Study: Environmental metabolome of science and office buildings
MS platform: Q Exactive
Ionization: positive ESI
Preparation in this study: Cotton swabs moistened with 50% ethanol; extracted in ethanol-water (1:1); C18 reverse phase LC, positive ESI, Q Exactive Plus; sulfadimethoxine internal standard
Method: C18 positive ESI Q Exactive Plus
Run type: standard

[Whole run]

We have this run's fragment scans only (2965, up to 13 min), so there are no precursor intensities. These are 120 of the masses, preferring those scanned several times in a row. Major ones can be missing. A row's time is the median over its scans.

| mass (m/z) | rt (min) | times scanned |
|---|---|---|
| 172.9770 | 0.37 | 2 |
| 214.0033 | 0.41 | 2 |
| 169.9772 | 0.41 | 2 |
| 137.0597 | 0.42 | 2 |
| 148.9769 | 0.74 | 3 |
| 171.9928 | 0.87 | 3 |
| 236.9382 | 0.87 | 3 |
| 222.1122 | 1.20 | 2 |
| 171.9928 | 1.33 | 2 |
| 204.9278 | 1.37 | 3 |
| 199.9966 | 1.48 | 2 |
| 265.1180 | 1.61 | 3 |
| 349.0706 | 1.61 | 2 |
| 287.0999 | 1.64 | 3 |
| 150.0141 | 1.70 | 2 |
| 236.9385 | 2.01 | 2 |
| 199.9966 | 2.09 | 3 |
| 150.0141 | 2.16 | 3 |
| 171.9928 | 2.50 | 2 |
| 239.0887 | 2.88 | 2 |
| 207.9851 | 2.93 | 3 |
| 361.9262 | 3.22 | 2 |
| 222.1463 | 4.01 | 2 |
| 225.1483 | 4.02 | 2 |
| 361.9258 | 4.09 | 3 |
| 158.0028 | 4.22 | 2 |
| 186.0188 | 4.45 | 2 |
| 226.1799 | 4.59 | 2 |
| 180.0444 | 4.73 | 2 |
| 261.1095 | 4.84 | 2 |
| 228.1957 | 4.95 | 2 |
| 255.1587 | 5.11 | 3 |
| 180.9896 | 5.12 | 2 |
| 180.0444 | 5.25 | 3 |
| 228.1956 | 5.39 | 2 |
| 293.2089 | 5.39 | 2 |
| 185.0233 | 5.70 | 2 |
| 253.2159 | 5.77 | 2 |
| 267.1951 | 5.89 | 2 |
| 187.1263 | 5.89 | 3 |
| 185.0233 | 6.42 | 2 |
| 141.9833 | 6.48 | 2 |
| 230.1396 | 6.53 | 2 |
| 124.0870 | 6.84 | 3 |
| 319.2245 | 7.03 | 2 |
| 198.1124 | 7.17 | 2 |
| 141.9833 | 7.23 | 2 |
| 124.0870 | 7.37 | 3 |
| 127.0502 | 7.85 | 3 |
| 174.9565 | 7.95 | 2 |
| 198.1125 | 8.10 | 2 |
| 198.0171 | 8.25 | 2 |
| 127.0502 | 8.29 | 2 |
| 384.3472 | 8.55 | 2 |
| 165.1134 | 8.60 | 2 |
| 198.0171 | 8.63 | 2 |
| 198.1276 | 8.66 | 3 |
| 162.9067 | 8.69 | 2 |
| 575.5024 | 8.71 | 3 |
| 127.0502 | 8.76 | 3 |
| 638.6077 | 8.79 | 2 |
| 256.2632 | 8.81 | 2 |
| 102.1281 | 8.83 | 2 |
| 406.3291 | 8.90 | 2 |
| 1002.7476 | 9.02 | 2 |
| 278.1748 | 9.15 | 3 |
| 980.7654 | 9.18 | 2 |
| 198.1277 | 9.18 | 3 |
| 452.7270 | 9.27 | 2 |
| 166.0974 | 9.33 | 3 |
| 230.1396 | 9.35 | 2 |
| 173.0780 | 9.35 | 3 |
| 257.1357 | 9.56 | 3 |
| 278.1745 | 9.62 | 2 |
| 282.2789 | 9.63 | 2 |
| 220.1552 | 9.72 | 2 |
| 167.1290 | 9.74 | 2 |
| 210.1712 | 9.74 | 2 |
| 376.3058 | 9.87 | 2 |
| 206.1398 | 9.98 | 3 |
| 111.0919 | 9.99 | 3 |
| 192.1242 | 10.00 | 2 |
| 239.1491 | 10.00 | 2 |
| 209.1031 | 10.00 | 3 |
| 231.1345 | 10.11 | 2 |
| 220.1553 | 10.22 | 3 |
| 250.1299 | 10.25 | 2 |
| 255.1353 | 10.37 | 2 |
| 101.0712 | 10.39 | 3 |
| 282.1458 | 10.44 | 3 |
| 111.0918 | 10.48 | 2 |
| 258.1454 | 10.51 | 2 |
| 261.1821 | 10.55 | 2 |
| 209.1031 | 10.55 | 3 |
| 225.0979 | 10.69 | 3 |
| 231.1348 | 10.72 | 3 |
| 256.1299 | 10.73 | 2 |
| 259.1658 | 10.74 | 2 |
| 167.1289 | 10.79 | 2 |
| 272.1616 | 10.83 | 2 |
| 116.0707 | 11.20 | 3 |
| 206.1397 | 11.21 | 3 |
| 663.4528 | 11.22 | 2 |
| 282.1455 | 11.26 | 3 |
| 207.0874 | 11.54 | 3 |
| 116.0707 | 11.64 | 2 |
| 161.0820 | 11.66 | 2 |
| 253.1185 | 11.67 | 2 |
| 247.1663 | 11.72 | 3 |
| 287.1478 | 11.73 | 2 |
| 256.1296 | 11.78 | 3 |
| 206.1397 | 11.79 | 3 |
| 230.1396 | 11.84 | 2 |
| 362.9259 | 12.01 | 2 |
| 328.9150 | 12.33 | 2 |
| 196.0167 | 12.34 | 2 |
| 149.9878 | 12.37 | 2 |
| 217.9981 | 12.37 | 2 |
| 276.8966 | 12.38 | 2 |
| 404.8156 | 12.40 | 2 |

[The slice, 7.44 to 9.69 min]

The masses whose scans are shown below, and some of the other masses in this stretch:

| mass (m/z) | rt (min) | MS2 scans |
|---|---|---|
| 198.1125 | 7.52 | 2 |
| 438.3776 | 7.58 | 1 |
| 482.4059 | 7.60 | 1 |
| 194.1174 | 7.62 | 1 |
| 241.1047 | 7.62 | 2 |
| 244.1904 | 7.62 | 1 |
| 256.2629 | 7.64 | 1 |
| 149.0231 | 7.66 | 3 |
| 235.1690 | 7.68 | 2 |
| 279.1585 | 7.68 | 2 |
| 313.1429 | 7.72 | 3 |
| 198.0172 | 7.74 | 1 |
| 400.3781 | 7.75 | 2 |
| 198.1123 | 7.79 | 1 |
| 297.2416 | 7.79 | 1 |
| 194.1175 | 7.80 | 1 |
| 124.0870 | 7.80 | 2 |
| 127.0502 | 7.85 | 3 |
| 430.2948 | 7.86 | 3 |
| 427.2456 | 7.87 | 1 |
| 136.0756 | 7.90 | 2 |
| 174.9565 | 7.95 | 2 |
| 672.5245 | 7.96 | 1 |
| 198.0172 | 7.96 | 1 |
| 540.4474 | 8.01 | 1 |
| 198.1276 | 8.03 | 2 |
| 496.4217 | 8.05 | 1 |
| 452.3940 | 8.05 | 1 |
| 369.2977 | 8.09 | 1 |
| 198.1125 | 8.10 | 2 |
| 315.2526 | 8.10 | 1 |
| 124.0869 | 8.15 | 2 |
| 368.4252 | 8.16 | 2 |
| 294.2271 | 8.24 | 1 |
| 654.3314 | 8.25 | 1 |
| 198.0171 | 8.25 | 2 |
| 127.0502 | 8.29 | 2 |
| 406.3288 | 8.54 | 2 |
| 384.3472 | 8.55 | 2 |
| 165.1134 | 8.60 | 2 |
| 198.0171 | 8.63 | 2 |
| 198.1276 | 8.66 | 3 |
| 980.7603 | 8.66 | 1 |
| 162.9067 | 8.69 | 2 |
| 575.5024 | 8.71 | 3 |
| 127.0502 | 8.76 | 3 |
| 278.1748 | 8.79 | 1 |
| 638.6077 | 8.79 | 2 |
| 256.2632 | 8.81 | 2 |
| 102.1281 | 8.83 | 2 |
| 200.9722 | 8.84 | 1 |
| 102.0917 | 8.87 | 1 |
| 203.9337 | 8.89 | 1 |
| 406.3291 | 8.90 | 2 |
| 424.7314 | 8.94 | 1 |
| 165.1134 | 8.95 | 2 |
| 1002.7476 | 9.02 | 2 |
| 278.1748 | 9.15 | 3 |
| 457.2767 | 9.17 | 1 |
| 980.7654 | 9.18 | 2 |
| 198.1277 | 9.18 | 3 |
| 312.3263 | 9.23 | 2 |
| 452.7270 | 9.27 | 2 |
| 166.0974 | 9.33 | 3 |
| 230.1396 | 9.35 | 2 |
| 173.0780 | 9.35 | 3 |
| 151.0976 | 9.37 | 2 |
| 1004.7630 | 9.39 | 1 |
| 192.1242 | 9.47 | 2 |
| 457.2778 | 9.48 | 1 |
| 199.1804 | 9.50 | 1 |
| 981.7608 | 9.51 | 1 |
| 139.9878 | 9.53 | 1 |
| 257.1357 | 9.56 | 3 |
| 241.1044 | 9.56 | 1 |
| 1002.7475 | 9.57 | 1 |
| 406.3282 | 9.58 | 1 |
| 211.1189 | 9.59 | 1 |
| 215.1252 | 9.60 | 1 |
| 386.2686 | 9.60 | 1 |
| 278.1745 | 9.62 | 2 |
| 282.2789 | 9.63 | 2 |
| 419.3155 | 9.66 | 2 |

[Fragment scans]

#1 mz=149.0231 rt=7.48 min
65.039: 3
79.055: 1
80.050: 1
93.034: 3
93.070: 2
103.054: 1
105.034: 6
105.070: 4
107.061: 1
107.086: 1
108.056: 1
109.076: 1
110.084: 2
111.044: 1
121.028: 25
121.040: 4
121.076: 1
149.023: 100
Composition C8H5O3+; not identified further. May be an in-source fragment.
Peaks: 65.039 C5H5+; 93.034 C6H5O+; 105.034 C7H5O+; 121.028 C7H5O2+; 149.023 precursor

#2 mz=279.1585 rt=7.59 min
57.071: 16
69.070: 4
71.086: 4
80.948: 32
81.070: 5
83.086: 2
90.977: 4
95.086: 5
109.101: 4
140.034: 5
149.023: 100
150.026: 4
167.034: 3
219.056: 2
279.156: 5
C16H23O4+; most likely C16H22O4 as [M+H]+. No structure assigned. Class: Benzene and substituted derivatives.
Candidates for C16H22O4 [M+H]+, with the chance of each: Dibutyl phthalate, CCCCOC(=O)c1ccccc1C(=O)OCCCC (0.13); Diisobutyl phthalate, CC(C)COC(=O)c1ccccc1C(=O)OCC(C)C (0.05); O=C1CCC2(CC1)OOC1(O2)C2CC3CC(C2)CC1C3 (0.04); MEHP, CCCCC(CC)COC(=O)c1ccccc1C(=O)O (0.03); none of these (0.75)
Peaks: 57.071 C4H9+; 81.070 C6H9+; 95.086 C7H11+; 149.023 C8H5O3+

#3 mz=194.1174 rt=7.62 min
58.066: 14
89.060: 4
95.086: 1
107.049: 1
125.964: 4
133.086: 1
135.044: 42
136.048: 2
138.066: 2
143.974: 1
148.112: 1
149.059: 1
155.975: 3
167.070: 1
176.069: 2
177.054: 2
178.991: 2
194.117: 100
Composition C11H16NO2+; not identified further.
Peaks: 58.066 C3H8N+; 135.044 C8H7O2+; 194.117 precursor

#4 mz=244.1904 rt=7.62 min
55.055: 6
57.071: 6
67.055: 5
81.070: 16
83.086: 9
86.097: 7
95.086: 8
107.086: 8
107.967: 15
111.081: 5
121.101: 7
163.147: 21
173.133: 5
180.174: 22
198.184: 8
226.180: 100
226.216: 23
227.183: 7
C13H26NO3+; most likely C13H25NO3 as [M+H]+. No structure assigned. Class: Fatty Acyls.
Candidates for C13H25NO3 [M+H]+, with the chance of each: 13-amino-13-oxotridecanoic acid, NC(=O)CCCCCCCCCCCC(=O)O (in silico) (0.21); none of these (0.79)
Peaks: 55.055 C4H7+; 57.071 C4H9+; 67.055 C5H7+; 81.070 C6H9+; 83.086 C6H11+; 86.097 C5H12N+; 95.086 C7H11+; 107.086 C8H11+; 111.081 C7H11O+; 121.101 C9H13+; 163.147 C12H19+; 173.133 C13H17+; 180.174 C12H22N+; 226.180 C13H24NO2+

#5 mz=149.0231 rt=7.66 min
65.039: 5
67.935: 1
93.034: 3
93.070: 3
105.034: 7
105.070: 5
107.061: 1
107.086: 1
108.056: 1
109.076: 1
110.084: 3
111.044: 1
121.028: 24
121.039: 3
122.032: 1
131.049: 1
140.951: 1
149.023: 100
Composition C8H5O3+; not identified further. May be an in-source fragment.
Peaks: 65.039 C5H5+; 93.034 C6H5O+; 105.034 C7H5O+; 121.028 C7H5O2+; 149.023 precursor

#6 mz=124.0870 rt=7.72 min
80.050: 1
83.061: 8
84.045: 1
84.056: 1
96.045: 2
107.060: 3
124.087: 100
Composition C6H10N3+; not identified further.
Peaks: 80.050 C5H6N+; 83.061 C4H7N2+; 84.056 C3H6N3+; 107.060 C6H7N2+; 124.087 precursor

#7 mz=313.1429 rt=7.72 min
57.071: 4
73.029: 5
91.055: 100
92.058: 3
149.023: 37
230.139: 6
Composition C19H21O4+; not identified further. Class: Benzene and substituted derivatives.
Peaks: 73.029 C3H5O2+; 91.055 C7H7+; 149.023 C8H5O3+

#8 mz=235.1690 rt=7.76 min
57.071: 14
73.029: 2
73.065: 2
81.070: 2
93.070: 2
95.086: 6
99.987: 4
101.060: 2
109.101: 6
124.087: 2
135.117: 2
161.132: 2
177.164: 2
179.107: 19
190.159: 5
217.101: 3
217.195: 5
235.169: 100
C15H23O2+; most likely C15H22O2 as [M+H]+. No structure assigned.
Candidates for C15H22O2 [M+H]+, with the chance of each: 3,5-Ditert-butyl-4-hydroxybenzaldehyde, CC(C)(C)c1cc(C=O)cc(C(C)(C)C)c1O (0.12); 3,5-Di-tert-butylsalicylaldehyde, CC(C)(C)c1cc(C=O)c(O)c(C(C)(C)C)c1 (0.12); 3,5-Di-tert-butylbenzoic acid, CC(C)(C)c1cc(C(=O)O)cc(C(C)(C)C)c1 (0.04); none of these (0.72)
Peaks: 57.071 C4H9+; 73.029 C3H5O2+; 73.065 C4H9O+; 81.070 C6H9+; 93.070 C7H9+; 95.086 C7H11+; 101.060 C5H9O2+; 109.101 C8H13+; 135.117 C10H15+; 161.132 C12H17+; 177.164 C13H21+; 179.107 C11H15O2+; 235.169 precursor

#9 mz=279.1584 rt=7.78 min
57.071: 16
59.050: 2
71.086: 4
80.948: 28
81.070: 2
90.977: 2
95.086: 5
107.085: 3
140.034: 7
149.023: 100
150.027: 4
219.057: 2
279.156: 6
C16H23O4+; most likely C16H22O4 as [M+H]+. No structure assigned. Class: Benzene and substituted derivatives.
Candidates for C16H22O4 [M+H]+, with the chance of each: Dibutyl phthalate, CCCCOC(=O)c1ccccc1C(=O)OCCCC (0.13); Diisobutyl phthalate, CC(C)COC(=O)c1ccccc1C(=O)OCC(C)C (0.05); O=C1CCC2(CC1)OOC1(O2)C2CC3CC(C2)CC1C3 (0.04); MEHP, CCCCC(CC)COC(=O)c1ccccc1C(=O)O (0.03); none of these (0.75)
Peaks: 57.071 C4H9+; 95.086 C7H11+; 149.023 C8H5O3+

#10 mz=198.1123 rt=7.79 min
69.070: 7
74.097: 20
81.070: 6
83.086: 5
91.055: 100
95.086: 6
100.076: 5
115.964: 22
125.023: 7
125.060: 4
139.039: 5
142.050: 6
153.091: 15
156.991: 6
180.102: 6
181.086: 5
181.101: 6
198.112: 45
Composition C10H16NO3+; not identified further.
Peaks: 69.070 C5H9+; 74.097 C4H12N+; 81.070 C6H9+; 83.086 C6H11+; 91.055 C7H7+; 95.086 C7H11+; 100.076 C5H10NO+; 125.023 C6H5O3+; 125.060 C7H9O2+; 139.039 C7H7O3+; 142.050 C6H8NO3+; 153.091 C9H13O2+; 180.102 C10H14NO2+; 181.086 C10H13O3+; 198.112 precursor

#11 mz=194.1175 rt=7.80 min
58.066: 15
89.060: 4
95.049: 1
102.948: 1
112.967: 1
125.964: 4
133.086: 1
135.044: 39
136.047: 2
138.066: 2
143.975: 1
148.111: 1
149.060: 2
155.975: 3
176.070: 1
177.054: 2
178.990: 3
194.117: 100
Composition C11H16NO2+; not identified further.
Peaks: 58.066 C3H8N+; 135.044 C8H7O2+; 149.060 C9H9O2+; 194.117 precursor

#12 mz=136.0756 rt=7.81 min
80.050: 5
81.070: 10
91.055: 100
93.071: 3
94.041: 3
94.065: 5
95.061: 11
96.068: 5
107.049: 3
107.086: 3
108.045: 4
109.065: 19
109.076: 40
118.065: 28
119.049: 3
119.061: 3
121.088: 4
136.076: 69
Composition C8H10NO+; not identified further.
Peaks: 80.050 C5H6N+; 81.070 C6H9+; 91.055 C7H7+; 94.065 C6H8N+; 109.065 C7H9O+; 118.065 C8H8N+; 136.076 precursor

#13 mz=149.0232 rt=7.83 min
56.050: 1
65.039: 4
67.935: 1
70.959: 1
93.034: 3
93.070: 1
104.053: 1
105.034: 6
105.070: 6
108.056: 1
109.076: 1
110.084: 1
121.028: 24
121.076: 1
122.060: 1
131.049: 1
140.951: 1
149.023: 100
Composition C8H5O3+; not identified further. May be an in-source fragment.
Peaks: 65.039 C5H5+; 93.034 C6H5O+; 105.034 C7H5O+; 121.028 C7H5O2+; 149.023 precursor

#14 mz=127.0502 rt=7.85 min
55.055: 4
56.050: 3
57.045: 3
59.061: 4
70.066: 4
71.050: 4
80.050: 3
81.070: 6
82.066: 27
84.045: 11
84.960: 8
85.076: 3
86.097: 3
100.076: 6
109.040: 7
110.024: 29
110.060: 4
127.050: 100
C5H7N2O2+; most likely C5H6N2O2 as [M+H]+. No structure assigned.
Candidates for C5H6N2O2 [M+H]+, with the chance of each: Thymine, Cc1cnc(O)nc1O (0.42); 6-methyl-1H-pyrimidine-2,4-dione, Cc1cc(=O)[nH]c(=O)[nH]1 (0.06); none of these (0.52)
Peaks: 55.055 C4H7+; 56.050 C3H6N+; 57.045 C2H5N2+; 71.050 C4H7O+; 84.045 C4H6NO+; 109.040 C5H5N2O+; 110.024 C5H4NO2+; 127.050 precursor

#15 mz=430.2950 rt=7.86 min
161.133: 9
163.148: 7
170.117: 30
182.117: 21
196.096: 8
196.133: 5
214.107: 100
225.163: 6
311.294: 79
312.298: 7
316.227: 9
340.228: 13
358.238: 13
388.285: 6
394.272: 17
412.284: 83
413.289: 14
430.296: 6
Level 3: C26H39NO4 | [M+H]+ | C1(C)(C2C=CC3CC(C)CC(C)C3C2C(=O)c2c(O)c(C(C)CC)n(C)c2O)OC1C or isomer.
Peaks: 161.133 C12H17+; 163.148 C12H19+; 170.117 C9H16NO2+; 182.117 C10H16NO2+; 196.096 C10H14NO3+; 196.133 C11H18NO2+; 214.107 C10H16NO4+; 316.227 C20H30NO2+; 340.228 C22H30NO2+; 358.238 C22H32NO3+; 388.285 C24H38NO3+; 412.284 C26H38NO3+; 430.296 precursor

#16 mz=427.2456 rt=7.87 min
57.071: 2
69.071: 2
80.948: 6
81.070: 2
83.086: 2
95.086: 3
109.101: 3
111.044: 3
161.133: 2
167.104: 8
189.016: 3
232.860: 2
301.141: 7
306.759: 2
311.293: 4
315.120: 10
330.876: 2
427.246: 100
C24H36NaO5+; most likely C24H36O5 as [M+Na]+. No structure assigned. Class: Benzene and substituted derivatives.
Candidates for C24H36O5 [M+Na]+, with the chance of each: 2-O-octanoyl 1-O-octyl benzene-1,2-dicarboxylate, CCCCCCCCOC(=O)c1ccccc1C(=O)OC(=O)CCCCCCC (0.13); none of these (0.87)
Peaks: 57.071 C4H9+; 69.071 C5H9+; 81.070 C6H9+; 83.086 C6H11+; 95.086 C7H11+; 109.101 C8H13+; 111.044 C6H7O2+; 161.133 C12H17+; 167.104 C8H16NaO2+; 189.016 C8H6NaO4+; 301.141 C16H22NaO4+; 315.120 C16H20NaO5+; 427.246 precursor

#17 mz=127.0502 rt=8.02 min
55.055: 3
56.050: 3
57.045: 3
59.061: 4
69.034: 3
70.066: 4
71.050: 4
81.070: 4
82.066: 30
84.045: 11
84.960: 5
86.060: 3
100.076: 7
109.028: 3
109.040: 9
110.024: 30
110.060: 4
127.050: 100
C5H7N2O2+; most likely C5H6N2O2 as [M+H]+. No structure assigned.
Candidates for C5H6N2O2 [M+H]+, with the chance of each: Thymine, Cc1cnc(O)nc1O (0.25); 6-methyl-1H-pyrimidine-2,4-dione, Cc1cc(=O)[nH]c(=O)[nH]1 (0.09); none of these (0.66)
Peaks: 55.055 C4H7+; 56.050 C3H6N+; 57.045 C2H5N2+; 69.034 C4H5O+; 71.050 C4H7O+; 84.045 C4H6NO+; 109.040 C5H5N2O+; 110.024 C5H4NO2+; 127.050 precursor

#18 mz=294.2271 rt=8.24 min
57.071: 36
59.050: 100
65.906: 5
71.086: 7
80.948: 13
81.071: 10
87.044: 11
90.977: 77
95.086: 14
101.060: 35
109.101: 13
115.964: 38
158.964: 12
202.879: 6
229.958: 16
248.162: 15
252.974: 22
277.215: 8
Best ion formula, uncertain: C14H32NO5+.
Peaks: 57.071 C4H9+; 59.050 C3H7O+; 71.086 C5H11+; 81.071 C6H9+; 87.044 C4H7O2+; 95.086 C7H11+; 101.060 C5H9O2+; 109.101 C8H13+

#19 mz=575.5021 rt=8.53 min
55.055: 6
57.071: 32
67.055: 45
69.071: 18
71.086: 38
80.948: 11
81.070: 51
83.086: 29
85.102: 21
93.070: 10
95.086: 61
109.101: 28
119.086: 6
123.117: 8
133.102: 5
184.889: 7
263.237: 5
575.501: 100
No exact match. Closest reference: DG 34:1 ([M+H-H2O]+ 577.5190), shifted by -2.0157 (-H2). That gives C37H67O4+. The formula is firmer than the structure.
Peaks: 55.055 C4H7+; 57.071 C4H9+; 67.055 C5H7+; 69.071 C5H9+; 71.086 C5H11+; 81.070 C6H9+; 83.086 C6H11+; 85.102 C6H13+; 93.070 C7H9+; 95.086 C7H11+; 109.101 C8H13+; 119.086 C9H11+; 123.117 C9H15+; 133.102 C10H13+; 263.237 C18H31O+; 575.501 precursor

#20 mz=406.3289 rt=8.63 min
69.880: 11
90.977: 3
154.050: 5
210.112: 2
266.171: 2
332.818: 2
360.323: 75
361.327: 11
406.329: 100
C23H45NNaO3+; most likely C23H45NO3 as [M+Na]+. No structure assigned. Another ion of the same compound would help confirm this.
Peaks: 360.323 C22H43NNaO+; 406.329 precursor

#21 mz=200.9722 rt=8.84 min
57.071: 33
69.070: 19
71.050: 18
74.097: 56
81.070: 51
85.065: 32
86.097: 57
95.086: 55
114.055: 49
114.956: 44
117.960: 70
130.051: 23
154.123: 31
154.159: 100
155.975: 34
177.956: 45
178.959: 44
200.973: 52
Formula: undetermined. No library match.

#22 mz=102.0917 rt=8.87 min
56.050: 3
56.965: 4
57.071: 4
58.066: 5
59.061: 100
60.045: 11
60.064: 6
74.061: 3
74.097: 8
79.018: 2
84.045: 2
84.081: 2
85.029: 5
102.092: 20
Composition C5H12NO+; not identified further. Some main peaks are unassigned, so the spectrum may be mixed.

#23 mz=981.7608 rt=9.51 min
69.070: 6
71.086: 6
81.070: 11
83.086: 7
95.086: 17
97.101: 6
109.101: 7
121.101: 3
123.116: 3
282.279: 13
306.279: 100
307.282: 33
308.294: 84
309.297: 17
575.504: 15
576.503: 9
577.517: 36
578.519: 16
Low-mass fragments fit 109.101 C8H13+, 97.101 C7H13+, 95.086 C7H11+, 83.086 C6H11+, 81.070 C6H9+, 71.086 C5H11+, 69.070 C5H9+. Formula: undetermined. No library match.

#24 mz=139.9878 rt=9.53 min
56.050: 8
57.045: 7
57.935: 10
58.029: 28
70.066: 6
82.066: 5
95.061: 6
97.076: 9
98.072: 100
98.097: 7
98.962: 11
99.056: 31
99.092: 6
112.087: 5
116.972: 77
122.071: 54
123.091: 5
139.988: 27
Formula: undetermined. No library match.

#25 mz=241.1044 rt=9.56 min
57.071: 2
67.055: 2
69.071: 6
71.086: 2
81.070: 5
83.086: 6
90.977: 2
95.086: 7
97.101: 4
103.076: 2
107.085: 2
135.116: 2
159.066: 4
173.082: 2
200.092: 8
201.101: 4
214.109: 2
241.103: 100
Low-mass fragments fit 103.076 C5H11O2+, 97.101 C7H13+, 95.086 C7H11+, 83.086 C6H11+, 81.070 C6H9+, 71.086 C5H11+, 69.071 C5H9+, 67.055 C5H7+, 57.071 C4H9+. Formula: undetermined. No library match.

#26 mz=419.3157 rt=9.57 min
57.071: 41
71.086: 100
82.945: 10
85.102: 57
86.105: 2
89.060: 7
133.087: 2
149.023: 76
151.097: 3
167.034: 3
C26H43O4+; most likely C26H42O4 as [M+H]+. No structure assigned. Class: Benzene and substituted derivatives.
Peaks: 57.071 C4H9+; 71.086 C5H11+; 85.102 C6H13+; 149.023 C8H5O3+

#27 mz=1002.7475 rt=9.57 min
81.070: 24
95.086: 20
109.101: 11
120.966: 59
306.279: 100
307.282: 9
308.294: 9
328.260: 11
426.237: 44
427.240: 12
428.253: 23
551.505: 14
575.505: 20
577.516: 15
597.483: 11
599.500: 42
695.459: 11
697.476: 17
Low-mass fragments fit 109.101 C8H13+, 95.086 C7H11+, 81.070 C6H9+. Formula: undetermined. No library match.

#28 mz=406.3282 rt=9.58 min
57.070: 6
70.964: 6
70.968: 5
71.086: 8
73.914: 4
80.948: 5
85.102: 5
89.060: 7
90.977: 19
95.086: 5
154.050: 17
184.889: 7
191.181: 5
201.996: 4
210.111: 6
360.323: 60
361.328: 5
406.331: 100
Mass differences fit CH2O2 to 360.323. Low-mass fragments fit 95.086 C7H11+, 89.060 C4H9O2+, 85.102 C6H13+, 71.086 C5H11+, 57.070 C4H9+. Formula: undetermined. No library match.

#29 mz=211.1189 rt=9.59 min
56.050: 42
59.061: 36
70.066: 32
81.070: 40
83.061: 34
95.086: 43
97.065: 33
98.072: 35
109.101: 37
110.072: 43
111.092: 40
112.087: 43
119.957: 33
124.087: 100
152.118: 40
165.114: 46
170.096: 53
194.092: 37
Best ion formula, uncertain: C9H15N4O2+.
Peaks: 56.050 C3H6N+; 59.061 C2H7N2+; 70.066 C4H8N+; 81.070 C6H9+; 83.061 C4H7N2+; 95.086 C7H11+; 97.065 C6H9O+; 98.072 C4H8N3+; 110.072 C5H8N3+; 111.092 C6H11N2+; 112.087 C5H10N3+; 124.087 C6H10N3+; 152.118 C8H14N3+; 165.114 C8H13N4+; 194.092 C9H12N3O2+

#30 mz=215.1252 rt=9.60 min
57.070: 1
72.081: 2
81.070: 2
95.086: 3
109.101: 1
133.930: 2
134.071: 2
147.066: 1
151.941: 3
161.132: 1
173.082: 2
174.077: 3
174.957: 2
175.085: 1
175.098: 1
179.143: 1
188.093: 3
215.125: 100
Low-mass fragments fit 134.071 C7H8N3+, 57.070 C4H9+. Formula: undetermined. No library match.

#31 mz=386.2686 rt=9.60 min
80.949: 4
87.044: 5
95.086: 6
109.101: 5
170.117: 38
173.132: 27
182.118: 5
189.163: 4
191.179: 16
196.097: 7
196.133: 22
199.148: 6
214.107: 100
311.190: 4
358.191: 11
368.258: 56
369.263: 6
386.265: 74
Mass differences fit H2O to 368.258. Low-mass fragments fit 173.132 C13H17+, 109.101 C8H13+, 95.086 C7H11+. Formula: undetermined. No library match.

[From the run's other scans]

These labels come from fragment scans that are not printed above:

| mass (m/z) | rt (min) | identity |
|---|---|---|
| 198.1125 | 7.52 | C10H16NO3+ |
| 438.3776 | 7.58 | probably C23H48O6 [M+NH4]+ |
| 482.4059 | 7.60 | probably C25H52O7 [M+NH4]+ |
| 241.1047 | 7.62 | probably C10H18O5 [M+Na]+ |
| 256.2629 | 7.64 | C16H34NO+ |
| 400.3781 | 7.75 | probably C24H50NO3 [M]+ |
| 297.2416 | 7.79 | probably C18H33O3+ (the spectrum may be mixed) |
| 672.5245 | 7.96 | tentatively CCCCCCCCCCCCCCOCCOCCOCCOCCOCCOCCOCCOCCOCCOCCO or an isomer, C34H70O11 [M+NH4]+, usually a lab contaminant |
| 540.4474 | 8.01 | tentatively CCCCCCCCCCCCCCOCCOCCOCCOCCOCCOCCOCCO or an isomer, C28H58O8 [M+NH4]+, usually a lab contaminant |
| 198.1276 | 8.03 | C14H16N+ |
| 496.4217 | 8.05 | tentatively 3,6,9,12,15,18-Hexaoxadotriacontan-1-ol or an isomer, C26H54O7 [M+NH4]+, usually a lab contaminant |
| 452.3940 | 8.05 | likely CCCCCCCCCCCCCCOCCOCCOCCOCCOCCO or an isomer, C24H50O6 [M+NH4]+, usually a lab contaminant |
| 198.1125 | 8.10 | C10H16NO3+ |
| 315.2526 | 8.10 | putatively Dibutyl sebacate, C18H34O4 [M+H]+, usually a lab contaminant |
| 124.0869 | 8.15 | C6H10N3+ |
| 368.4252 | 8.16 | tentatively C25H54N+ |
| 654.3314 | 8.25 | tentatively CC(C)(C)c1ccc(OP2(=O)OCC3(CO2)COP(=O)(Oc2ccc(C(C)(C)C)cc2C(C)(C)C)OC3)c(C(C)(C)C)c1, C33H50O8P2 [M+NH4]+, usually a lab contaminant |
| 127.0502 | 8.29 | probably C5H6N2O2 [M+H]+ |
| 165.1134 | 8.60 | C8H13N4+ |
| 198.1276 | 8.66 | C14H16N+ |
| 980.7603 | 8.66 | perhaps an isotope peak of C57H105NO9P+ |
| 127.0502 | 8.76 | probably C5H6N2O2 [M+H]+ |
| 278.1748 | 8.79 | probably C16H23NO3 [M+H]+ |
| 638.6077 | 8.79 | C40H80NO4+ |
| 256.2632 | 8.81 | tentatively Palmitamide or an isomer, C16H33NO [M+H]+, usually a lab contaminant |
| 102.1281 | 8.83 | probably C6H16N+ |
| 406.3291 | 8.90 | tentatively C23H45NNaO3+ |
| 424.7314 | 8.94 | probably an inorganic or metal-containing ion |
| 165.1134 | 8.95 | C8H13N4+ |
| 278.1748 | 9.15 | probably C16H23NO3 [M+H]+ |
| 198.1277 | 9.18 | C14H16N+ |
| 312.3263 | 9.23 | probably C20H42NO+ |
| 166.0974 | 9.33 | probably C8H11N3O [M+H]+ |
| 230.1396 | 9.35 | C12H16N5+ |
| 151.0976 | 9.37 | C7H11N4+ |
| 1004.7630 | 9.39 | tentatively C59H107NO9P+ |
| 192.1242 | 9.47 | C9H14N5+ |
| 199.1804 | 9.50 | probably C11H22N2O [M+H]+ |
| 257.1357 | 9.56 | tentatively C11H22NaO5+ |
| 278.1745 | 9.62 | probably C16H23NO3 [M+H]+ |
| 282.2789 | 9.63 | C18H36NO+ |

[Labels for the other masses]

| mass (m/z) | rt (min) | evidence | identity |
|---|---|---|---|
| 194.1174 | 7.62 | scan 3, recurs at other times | C11H16NO2+ (perhaps background, or a peak's tail) |
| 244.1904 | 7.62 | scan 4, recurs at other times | probably C13H25NO3 [M+H]+ (perhaps background, or a peak's tail) |
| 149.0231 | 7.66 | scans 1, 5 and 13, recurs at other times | C8H5O3+ (perhaps background, or a peak's tail) |
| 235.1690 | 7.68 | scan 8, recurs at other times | probably C15H22O2 [M+H]+ (perhaps background, or a peak's tail) |
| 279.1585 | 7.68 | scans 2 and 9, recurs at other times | probably C16H22O4 [M+H]+ (perhaps background, or a peak's tail) |
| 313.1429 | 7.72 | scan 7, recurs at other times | C19H21O4+ (perhaps background, or a peak's tail) |
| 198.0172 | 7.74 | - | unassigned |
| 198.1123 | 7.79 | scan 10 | C10H16NO3+ |
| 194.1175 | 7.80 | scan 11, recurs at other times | C11H16NO2+ (perhaps background, or a peak's tail) |
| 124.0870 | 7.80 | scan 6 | C6H10N3+ |
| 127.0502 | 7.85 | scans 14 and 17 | probably C5H6N2O2 [M+H]+ |
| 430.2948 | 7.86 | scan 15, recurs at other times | tentatively CCC(C)c1c(O)c(C(=O)C2C3C(C)CC(C)CC3C=CC2C2(C)OC2C)c(O)n1C or an isomer, C26H39NO4 [M+H]+ (perhaps background, or a peak's tail) |
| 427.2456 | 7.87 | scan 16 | probably C24H36O5 [M+Na]+ |
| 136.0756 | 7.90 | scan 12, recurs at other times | C8H10NO+ (perhaps background, or a peak's tail) |
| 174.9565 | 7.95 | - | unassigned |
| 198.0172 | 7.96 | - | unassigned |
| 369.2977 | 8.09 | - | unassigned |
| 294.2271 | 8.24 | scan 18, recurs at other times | tentatively C14H32NO5+ (perhaps background, or a peak's tail) |
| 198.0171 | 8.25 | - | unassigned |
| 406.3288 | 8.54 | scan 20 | probably C23H45NO3 [M+Na]+ |
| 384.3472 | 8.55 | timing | probably [M+H]+ of the molecule that gives 406.3288 (C23H45NO3) |
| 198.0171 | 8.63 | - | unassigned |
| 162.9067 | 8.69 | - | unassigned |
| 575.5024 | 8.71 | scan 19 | C37H67O4+ |
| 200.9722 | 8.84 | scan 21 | unassigned |
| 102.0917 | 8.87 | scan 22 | probably C5H12NO+ (the spectrum may be mixed) |
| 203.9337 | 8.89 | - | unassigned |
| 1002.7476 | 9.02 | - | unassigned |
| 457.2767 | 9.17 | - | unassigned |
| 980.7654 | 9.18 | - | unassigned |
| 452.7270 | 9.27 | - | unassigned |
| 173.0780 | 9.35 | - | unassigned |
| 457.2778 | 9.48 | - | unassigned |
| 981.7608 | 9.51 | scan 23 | unassigned |
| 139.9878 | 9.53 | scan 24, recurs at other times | unassigned (perhaps background, or a peak's tail) |
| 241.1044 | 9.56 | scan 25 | unassigned |
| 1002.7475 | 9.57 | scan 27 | unassigned |
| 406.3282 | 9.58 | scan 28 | unassigned |
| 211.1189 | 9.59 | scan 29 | tentatively C9H15N4O2+ |
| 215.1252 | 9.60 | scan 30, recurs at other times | unassigned (perhaps background, or a peak's tail) |
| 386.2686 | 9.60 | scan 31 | unassigned |
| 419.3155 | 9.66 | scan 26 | probably C26H42O4 [M+H]+ |

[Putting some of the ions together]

- At 8.54 min, 2 masses probably come from one molecule, C23H45NO3: 406.3288 [M+Na]+ and 384.3472 [M+H]+.